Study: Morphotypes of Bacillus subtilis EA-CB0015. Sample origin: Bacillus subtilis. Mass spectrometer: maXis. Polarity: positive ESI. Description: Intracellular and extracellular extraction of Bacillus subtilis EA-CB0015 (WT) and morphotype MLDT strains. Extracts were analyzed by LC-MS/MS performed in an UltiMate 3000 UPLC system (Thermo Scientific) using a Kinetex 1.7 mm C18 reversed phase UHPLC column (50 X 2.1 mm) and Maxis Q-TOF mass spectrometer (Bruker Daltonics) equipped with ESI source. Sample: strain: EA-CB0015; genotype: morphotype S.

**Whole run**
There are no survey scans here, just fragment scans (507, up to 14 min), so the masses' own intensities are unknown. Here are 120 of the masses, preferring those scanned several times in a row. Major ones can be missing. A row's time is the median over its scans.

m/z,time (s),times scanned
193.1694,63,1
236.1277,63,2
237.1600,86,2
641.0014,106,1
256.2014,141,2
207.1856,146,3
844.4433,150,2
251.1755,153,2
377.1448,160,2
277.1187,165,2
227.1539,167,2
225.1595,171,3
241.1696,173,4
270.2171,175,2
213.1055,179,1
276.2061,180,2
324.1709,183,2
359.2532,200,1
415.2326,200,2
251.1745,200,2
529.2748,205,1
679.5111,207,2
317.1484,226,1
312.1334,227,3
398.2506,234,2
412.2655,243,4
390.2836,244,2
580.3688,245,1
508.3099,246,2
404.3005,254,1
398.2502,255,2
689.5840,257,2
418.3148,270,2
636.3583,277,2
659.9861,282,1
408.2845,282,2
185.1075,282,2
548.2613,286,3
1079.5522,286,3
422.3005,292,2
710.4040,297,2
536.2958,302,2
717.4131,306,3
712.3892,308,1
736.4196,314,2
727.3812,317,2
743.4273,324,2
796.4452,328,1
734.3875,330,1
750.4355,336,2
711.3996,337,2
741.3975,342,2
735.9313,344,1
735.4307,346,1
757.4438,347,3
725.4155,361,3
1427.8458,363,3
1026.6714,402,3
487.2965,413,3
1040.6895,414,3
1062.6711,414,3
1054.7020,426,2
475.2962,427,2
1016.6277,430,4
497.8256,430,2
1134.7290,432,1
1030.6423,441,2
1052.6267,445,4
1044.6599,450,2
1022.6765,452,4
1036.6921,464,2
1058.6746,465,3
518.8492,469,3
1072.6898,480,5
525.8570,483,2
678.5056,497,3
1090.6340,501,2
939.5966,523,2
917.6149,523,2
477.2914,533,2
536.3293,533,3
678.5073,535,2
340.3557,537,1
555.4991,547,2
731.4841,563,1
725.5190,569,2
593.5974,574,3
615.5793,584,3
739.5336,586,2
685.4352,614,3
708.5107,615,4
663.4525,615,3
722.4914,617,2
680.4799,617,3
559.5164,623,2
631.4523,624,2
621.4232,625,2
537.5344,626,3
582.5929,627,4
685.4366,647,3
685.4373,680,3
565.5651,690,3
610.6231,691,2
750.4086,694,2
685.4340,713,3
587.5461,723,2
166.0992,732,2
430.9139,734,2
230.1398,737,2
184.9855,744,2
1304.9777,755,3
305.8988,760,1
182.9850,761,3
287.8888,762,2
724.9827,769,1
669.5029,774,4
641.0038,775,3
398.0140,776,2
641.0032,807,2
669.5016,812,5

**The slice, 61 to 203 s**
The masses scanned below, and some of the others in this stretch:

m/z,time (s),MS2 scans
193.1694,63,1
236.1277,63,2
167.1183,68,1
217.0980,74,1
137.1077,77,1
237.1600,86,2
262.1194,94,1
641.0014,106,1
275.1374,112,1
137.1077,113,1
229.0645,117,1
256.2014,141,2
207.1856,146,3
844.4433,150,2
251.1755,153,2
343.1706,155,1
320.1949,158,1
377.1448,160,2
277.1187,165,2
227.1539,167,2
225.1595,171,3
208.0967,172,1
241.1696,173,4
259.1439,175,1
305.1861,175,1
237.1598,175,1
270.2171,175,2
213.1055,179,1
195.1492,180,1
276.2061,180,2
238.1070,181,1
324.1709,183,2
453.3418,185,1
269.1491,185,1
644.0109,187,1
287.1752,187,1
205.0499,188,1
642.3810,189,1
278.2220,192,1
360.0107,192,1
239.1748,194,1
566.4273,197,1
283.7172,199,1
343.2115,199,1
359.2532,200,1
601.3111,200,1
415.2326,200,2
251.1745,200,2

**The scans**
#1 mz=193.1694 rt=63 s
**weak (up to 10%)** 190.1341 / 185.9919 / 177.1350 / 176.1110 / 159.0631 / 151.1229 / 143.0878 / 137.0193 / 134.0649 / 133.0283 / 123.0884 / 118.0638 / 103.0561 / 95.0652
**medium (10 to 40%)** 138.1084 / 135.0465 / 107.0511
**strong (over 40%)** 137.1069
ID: C12H21N2+; most likely C12H20N2 as [M+H]+. No structure assigned. This scan alone may not settle the call.
Assigned peaks:
- 151.1229 = C9H15N2+ loss of C3H6
- 137.1069 = C8H13N2+ loss of C4H8

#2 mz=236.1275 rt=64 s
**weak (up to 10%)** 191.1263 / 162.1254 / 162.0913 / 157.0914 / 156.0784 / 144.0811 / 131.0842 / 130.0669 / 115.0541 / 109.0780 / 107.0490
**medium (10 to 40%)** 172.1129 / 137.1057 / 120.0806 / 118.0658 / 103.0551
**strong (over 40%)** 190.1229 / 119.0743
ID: C13H18NO3+; most likely C13H17NO3 as [M+H]+. No structure assigned. Likely class: Carboxylic acids and derivatives. This scan alone may not settle the call.
Ranked candidates for C13H17NO3 [M+H]+:
- CC(=O)C(C)NC(Cc1ccccc1)C(=O)O (in silico) 0.15
- other 0.85
Assigned peaks:
- 190.1229 = C12H16NO+ loss of CH2O2
- 172.1129 = C12H14N+ loss of CH2O2 + H2O
- 144.0811 = C10H10N+ loss of C3H8O3
- 130.0669 = C9H8N+
- 118.0658 = C8H8N+
- 115.0541 = C9H7+
- 107.0490 = C7H7O+
- 103.0551 = C8H7+

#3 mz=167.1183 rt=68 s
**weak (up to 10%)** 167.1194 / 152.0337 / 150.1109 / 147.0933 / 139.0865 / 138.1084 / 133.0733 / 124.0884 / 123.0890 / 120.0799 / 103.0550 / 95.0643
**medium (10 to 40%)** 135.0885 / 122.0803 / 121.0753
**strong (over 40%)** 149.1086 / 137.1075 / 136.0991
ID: C9H15N2O+; most likely C9H14N2O as [M+H]+. No structure assigned. Likely class: Diazines.
Ranked candidates for C9H14N2O [M+H]+:
- 2-(3,5,6-trimethylpyrazin-2-yl)ethanol, Cc1nc(C)c(CCO)nc1C 0.18
- other 0.82
Assigned peaks:
- 167.1194 = precursor
- 149.1086 = C9H13N2+ loss of H2O
- 139.0865 = C7H11N2O+ loss of C2H4
- 137.1075 = C8H13N2+ loss of CH2O
- 121.0753 = C7H9N2+ loss of C2H6O
- 120.0799 = C8H10N+ loss of CH5NO
- 103.0550 = C8H7+

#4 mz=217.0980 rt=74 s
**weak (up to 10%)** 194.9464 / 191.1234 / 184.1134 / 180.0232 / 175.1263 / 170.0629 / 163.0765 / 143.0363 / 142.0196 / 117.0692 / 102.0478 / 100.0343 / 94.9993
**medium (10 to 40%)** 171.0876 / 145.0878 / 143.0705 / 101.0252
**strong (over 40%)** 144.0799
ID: C12H13N2O2+; most likely C12H12N2O2 as [M+H]+. No structure assigned.
Assigned peaks:
- 163.0765 = C10H11O2+ loss of C2H2N2
- 144.0799 = C10H10N+ loss of C2H3NO2
- 117.0692 = C9H9+

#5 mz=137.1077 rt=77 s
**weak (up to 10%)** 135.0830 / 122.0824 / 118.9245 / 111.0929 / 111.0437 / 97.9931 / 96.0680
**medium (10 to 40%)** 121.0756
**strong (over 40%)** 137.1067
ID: C8H13N2+; most likely C8H12N2 as [M+H]+. No structure assigned.
Ranked candidates for C8H12N2 [M+H]+:
- 3-Ethyl-2,5-dimethylpyrazine, CCc1nc(C)cnc1C 0.42
- 5-Ethyl-2,3-dimethylpyrazine, CCc1cnc(C)c(C)n1 0.18
- 2-Isopropyl-5-methylpyrazine, Cc1cnc(C(C)C)cn1 0.18
- other 0.22
Assigned peaks:
- 137.1067 = precursor
- 121.0756 = C7H9N2+ loss of CH4
- 111.0929 = C6H11N2+ loss of C2H2

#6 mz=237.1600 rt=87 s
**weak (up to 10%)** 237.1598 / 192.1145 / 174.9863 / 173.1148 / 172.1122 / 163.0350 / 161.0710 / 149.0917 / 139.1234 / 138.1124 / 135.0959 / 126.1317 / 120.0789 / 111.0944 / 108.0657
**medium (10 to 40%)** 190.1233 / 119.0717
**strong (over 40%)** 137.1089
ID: Best ion formula, uncertain: C13H21N2O2+.
Assigned peaks:
- 237.1598 = precursor
- 190.1233 = C12H16NO+ loss of CH5NO
- 172.1122 = C12H14N+
- 139.1234 = C8H15N2+ loss of C5H6O2
- 137.1089 = C8H13N2+

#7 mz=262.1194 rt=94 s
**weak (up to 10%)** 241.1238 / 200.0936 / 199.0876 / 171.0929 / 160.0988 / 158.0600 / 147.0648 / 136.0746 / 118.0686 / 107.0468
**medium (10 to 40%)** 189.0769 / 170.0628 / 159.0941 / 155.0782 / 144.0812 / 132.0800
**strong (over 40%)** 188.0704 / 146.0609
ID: Tentatively Glycyl-tryptophan, NCC(=O)NC(Cc1c[nH]c2ccccc12)C(=O)O or a related isomer (C13H15N3O3, [M+H]+). Likely class: Carboxylic acids and derivatives.
Assigned peaks:
- 199.0876 = C12H11N2O+ loss of CH5NO2
- 188.0704 = C11H10NO2+ loss of C2H6N2O
- 171.0929 = C11H11N2+ loss of C2H5NO3
- 158.0600 = C10H8NO+
- 146.0609 = C9H8NO+
- 144.0812 = C10H10N+
- 136.0746 = C8H10NO+
- 132.0800 = C9H10N+
- 107.0468 = C2H7N2O3+

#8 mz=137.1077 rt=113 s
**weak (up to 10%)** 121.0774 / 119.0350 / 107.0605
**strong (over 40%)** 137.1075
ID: C8H13N2+; most likely C8H12N2 as [M+H]+. No structure assigned.
Assigned peaks:
- 137.1075 = precursor
- 121.0774 = C7H9N2+ loss of CH4
- 107.0605 = C6H7N2+ loss of C2H6

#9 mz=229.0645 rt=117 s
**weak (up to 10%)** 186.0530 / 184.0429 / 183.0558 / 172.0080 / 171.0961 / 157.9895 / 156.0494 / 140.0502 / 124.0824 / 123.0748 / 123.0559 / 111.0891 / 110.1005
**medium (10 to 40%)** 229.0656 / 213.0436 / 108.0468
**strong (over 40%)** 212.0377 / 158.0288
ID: C9H13N2O3S+; most likely C9H12N2O3S as [M+H]+. No structure assigned.
Assigned peaks:
- 229.0656 = precursor
- 212.0377 = C9H10NO3S+ loss of NH3
- 184.0429 = C8H10NO2S+ loss of CH3NO
- 172.0080 = C6H6NO3S+ loss of C3H7N
- 158.0288 = C6H8NO2S+ loss of C3H5NO
- 108.0468 = C3H10NOS+

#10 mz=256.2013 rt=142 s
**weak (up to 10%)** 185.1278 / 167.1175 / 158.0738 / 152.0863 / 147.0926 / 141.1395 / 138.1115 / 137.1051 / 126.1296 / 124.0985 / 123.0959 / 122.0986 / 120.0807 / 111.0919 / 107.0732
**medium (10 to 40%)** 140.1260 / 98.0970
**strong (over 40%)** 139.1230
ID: Best ion formula, uncertain: C13H26N3O2+.
Assigned peaks:
- 141.1395 = C8H17N2+
- 139.1230 = C8H15N2+
- 120.0807 = C8H10N+
- 111.0919 = C6H11N2+
- 98.0970 = C6H12N+

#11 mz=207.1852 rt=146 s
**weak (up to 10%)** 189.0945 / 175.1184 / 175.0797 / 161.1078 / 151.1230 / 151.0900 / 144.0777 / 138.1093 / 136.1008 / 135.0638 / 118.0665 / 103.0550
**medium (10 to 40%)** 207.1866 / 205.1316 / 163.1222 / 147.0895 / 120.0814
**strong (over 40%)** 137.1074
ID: C13H23N2+; most likely C13H22N2 as [M+H]+. No structure assigned. This scan alone may not settle the call.
Assigned peaks:
- 207.1866 = precursor
- 163.1222 = C10H15N2+ loss of C3H8
- 137.1074 = C8H13N2+ loss of C5H10
- 120.0814 = C8H10N+ loss of C5H13N
- 103.0550 = C8H7+

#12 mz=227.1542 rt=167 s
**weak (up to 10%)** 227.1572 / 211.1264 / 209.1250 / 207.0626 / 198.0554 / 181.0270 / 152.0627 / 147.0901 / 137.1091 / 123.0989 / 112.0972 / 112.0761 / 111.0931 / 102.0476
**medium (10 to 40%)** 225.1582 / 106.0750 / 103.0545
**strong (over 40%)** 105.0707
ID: C15H19N2+; most likely C15H18N2 as [M+H]+. No structure assigned.
Assigned peaks:
- 227.1572 = precursor
- 111.0931 = C6H11N2+
- 105.0707 = C8H9+
- 103.0545 = C8H7+

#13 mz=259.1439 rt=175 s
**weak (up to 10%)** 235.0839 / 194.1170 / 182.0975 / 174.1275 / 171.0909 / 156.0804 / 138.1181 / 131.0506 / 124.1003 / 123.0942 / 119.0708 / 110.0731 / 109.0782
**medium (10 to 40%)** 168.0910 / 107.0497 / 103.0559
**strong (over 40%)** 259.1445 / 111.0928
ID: C15H19N2O2+; most likely C15H18N2O2 as [M+H]+. No structure assigned.
Ranked candidates for C15H18N2O2 [M+H]+:
- 3-phenyl-2-(2,4,5-trimethylimidazol-1-yl)propanoic acid, Cc1nc(C)n(C(Cc2ccccc2)C(=O)O)c1C 0.49
- other 0.51
Assigned peaks:
- 259.1445 = precursor
- 194.1170 = C11H16NO2+ loss of C4H3N
- 182.0975 = C13H12N+ loss of C2H7NO2
- 174.1275 = C12H16N+ loss of C3H3NO2
- 171.0909 = C11H11N2+ loss of C4H8O2
- 156.0804 = C11H10N+
- 131.0506 = C9H7O+
- 111.0928 = C6H11N2+
- 107.0497 = C7H7O+
- 103.0559 = C8H7+

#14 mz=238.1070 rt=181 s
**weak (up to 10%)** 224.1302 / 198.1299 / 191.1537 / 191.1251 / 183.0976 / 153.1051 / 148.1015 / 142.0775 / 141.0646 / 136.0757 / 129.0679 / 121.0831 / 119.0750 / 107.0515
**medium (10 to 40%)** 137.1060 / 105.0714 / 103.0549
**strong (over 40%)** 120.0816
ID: C12H16NO4+; most likely C12H15NO4 as [M+H]+. No structure assigned. Likely class: Carboxylic acids and derivatives.
Assigned peaks:
- 136.0757 = C8H10NO+
- 120.0816 = C8H10N+
- 105.0714 = C8H9+
- 103.0549 = C8H7+

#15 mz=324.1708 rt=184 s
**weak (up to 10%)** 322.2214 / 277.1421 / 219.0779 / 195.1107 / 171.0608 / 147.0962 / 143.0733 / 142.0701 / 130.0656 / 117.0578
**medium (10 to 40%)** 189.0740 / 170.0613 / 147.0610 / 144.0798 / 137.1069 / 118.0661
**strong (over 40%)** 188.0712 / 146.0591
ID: Ranked ion formulas (unconfirmed): C19H22N3O2+ 0.79. Top candidate: [M+H]+ of C19H21N3O2. Under C19H22N3O2+: fragments: 188.0712 C11H10NO2+, 170.0613 C11H8NO+, 146.0591 C9H8NO+, 144.0798 C10H10N+, 137.1069 C8H13N2+, 118.0661 C8H8N+.

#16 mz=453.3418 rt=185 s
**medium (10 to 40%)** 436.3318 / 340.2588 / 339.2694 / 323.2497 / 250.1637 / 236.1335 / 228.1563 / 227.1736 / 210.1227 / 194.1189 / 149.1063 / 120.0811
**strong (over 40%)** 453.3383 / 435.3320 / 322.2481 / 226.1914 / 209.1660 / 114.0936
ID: Precursor loses H2O to 435.3320. Small ions: 120.0811 C8H10N+. Ranked ion formulas (unconfirmed): C24H45N4O4+ 0.23.

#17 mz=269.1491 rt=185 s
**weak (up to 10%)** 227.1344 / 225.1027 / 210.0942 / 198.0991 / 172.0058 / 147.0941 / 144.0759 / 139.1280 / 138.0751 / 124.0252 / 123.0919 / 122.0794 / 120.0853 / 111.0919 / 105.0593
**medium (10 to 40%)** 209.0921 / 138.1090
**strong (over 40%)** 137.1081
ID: Precursor loses C5H8O4 to 137.1081. Small ions: 137.1081 C8H13N2+. Ranked ion formulas (unconfirmed): C13H21N2O4+ 0.22.

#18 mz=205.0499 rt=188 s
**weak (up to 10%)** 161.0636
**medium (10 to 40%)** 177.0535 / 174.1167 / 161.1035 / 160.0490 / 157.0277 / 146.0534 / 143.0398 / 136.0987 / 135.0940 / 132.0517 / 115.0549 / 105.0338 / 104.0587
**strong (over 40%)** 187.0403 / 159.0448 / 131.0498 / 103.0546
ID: C11H9O4+; most likely C11H8O4 as [M+H]+. No structure assigned.
Assigned peaks:
- 187.0403 = C11H7O3+ loss of H2O
- 177.0535 = C10H9O3+ loss of CO
- 159.0448 = C10H7O2+ loss of CH2O2
- 131.0498 = C9H7O+ loss of C2H2O3
- 115.0549 = C9H7+ loss of C2H2O4
- 105.0338 = C7H5O+
- 103.0546 = C8H7+

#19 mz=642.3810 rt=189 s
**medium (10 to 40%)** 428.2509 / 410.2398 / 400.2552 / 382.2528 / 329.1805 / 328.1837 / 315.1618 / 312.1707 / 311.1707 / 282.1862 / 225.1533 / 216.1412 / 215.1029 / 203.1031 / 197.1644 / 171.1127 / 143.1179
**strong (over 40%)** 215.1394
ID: C29H52N7O9+; most likely C29H51N7O9 as [M+H]+. No structure assigned.
Assigned peaks:
- 382.2528 = C16H36N3O7+
- 312.1707 = C18H22N3O2+
- 282.1862 = C19H24NO+
- 215.1394 = C10H19N2O3+
- 197.1644 = C11H21N2O+
- 171.1127 = C8H15N2O2+
- 143.1179 = C7H15N2O+

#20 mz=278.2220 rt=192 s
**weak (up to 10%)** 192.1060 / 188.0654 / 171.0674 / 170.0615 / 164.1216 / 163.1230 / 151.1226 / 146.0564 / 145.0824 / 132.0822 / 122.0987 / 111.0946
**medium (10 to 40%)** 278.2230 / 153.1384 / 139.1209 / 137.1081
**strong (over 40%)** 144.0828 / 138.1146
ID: Small ions: 137.1081 C8H13N2+, 132.0822 C9H10N+.

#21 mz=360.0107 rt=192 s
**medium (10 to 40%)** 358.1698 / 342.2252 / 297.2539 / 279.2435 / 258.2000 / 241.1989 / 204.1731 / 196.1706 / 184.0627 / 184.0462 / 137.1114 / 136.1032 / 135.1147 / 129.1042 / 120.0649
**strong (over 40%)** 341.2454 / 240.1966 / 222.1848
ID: Small ions: 120.0649 C4H10NO3+.

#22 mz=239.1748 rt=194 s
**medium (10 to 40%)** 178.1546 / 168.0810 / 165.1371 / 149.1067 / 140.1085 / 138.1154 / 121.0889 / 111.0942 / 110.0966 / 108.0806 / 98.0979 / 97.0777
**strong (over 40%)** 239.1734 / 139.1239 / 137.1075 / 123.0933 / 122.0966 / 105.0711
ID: Small ions: 140.1085 C8H14NO+, 139.1239 C8H15N2+, 122.0966 C8H12N+, 110.0966 C7H12N+, 105.0711 C8H9+, 98.0979 C6H12N+. Ranked ion formulas (unconfirmed): C13H23N2O2+ 0.50.

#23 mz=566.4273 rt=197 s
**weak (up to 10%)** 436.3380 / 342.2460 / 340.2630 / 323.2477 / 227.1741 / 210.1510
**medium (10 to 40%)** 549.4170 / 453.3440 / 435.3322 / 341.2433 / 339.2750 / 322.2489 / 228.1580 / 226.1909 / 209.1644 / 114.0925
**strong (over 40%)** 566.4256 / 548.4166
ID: [M+H]+ of C30H55N5O5; best candidate, uncertain: O=C1CCCCCNC(=O)CCCCCNC(=O)CCCCCNC(=O)CCCCCNC(=O)CCCCCN1.
Ranked candidates for C30H55N5O5 [M+H]+:
- O=C1CCCCCNC(=O)CCCCCNC(=O)CCCCCNC(=O)CCCCCNC(=O)CCCCCN1 0.56
- other 0.44
Assigned peaks:
- 566.4256 = precursor
- 548.4166 = C30H54N5O4+ loss of H2O
- 453.3440 = C24H45N4O4+
- 435.3322 = C24H43N4O3+
- 341.2433 = C18H33N2O4+
- 340.2630 = C18H34N3O3+
- 339.2750 = C18H35N4O2+
- 323.2477 = C17H31N4O2+
- 322.2489 = C18H32N3O2+
- 226.1909 = C12H24N3O+
- 210.1510 = C12H20NO2+
- 209.1644 = C12H21N2O+
- 114.0925 = C6H12NO+

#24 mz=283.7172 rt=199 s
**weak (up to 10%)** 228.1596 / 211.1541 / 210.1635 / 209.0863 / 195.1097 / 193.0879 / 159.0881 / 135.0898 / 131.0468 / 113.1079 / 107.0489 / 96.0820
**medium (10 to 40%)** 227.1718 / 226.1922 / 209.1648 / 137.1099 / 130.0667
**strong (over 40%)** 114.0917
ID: No annotation.

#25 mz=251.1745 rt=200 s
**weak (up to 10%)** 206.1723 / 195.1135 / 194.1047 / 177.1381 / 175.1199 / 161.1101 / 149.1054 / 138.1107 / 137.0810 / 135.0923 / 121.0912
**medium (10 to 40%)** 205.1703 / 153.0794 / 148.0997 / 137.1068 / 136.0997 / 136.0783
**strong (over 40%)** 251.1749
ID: C14H23N2O2+; most likely C14H22N2O2 as [M+H]+. No structure assigned. Likely class: Carboxylic acids and derivatives.
Assigned peaks:
- 251.1749 = precursor
- 205.1703 = C13H21N2+ loss of CH2O2
- 195.1135 = C10H15N2O2+ loss of C4H8
- 177.1381 = C11H17N2+ loss of C3H6O2
- 137.1068 = C8H13N2+
- 135.0923 = C8H11N2+

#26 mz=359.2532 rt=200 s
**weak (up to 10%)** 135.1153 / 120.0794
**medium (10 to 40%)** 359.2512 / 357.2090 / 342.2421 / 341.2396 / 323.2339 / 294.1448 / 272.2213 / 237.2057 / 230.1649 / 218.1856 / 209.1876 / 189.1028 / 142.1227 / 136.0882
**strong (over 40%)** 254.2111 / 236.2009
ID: Best ion formula, uncertain: C18H35N2O5+.
Ranked candidates for C18H34N2O5 [M+H]+:
- 2-amino-N-(3,10-dioxopentadecyl)-N,3-dihydroxypropanamide, CCCCCC(=O)CCCCCCC(=O)CCN(O)C(=O)C(N)CO 0.17
- other 0.83
Assigned peaks:
- 359.2512 = precursor
- 323.2339 = C18H31N2O3+ loss of 2 H2O
- 272.2213 = C15H30NO3+ loss of C3H5NO2
- 254.2111 = C15H28NO2+
- 236.2009 = C15H26NO+
- 189.1028 = C11H13N2O+
- 142.1227 = C8H16NO+

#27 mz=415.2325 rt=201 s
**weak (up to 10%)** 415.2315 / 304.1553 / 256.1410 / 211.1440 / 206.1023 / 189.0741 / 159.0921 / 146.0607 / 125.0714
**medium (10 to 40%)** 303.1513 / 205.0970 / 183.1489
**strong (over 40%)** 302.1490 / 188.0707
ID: Tentatively CCC(C)C(N)C(=O)N1CCCC1C(=O)NC(Cc1c[nH]c2ccccc12)C(=O)O or a related isomer (C22H30N4O4, [M+H]+). Likely class: Carboxylic acids and derivatives.
Ranked candidates for C22H30N4O4 [M+H]+:
- CCC(C)C(N)C(=O)N1CCCC1C(=O)NC(Cc1c[nH]c2ccccc12)C(=O)O 0.24
- CC(C)CC(N)C(=O)N1CCCC1C(=O)NC(Cc1c[nH]c2ccccc12)C(=O)O 0.16
- other 0.60
Assigned peaks:
- 415.2315 = precursor
- 302.1490 = C16H20N3O3+
- 211.1440 = C11H19N2O2+
- 205.0970 = C11H13N2O2+
- 188.0707 = C11H10NO2+
- 183.1489 = C10H19N2O+
- 159.0921 = C10H11N2+

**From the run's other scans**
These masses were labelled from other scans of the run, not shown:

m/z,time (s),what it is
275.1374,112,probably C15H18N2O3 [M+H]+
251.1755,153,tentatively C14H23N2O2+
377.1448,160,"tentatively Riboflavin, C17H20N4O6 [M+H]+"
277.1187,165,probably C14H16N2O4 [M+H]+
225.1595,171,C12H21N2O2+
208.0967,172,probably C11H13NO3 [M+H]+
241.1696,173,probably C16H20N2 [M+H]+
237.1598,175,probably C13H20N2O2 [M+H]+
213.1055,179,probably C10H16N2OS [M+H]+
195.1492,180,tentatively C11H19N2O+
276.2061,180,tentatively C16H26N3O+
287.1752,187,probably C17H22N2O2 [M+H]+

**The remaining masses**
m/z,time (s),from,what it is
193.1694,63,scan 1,probably C12H20N2 [M+H]+
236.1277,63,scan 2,probably C13H17NO3 [M+H]+
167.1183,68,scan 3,probably C9H14N2O [M+H]+
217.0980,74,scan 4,probably C12H12N2O2 [M+H]+
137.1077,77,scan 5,probably C8H12N2 [M+H]+
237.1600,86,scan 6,tentatively C13H21N2O2+
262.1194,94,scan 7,"tentatively Glycyl-tryptophan or an isomer, C13H15N3O3 [M+H]+"
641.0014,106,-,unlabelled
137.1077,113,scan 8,probably C8H12N2 [M+H]+
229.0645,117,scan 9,probably C9H12N2O3S [M+H]+
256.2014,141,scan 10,tentatively C13H26N3O2+
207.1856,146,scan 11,probably C13H22N2 [M+H]+
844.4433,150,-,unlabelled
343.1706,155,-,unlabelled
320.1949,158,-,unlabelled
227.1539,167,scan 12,probably C15H18N2 [M+H]+
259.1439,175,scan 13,probably C15H18N2O2 [M+H]+
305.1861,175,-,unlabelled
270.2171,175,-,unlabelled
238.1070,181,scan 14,probably C12H15NO4 [M+H]+
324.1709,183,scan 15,unlabelled
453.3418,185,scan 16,unlabelled
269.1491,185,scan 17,unlabelled
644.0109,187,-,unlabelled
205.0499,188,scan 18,probably C11H8O4 [M+H]+
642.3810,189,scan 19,probably C29H51N7O9 [M+H]+
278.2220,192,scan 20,unlabelled
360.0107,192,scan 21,unlabelled
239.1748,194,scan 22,unlabelled
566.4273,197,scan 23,"tentatively O=C1CCCCCNC(=O)CCCCCNC(=O)CCCCCNC(=O)CCCCCNC(=O)CCCCCN1, C30H55N5O5 [M+H]+, usually a lab contaminant"
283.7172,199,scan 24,unlabelled
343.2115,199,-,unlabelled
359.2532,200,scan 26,tentatively C18H35N2O5+
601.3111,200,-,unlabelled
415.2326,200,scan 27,"tentatively CCC(C)C(N)C(=O)N1CCCC1C(=O)NC(Cc1c[nH]c2ccccc12)C(=O)O or an isomer, C22H30N4O4 [M+H]+"
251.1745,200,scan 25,probably C14H22N2O2 [M+H]+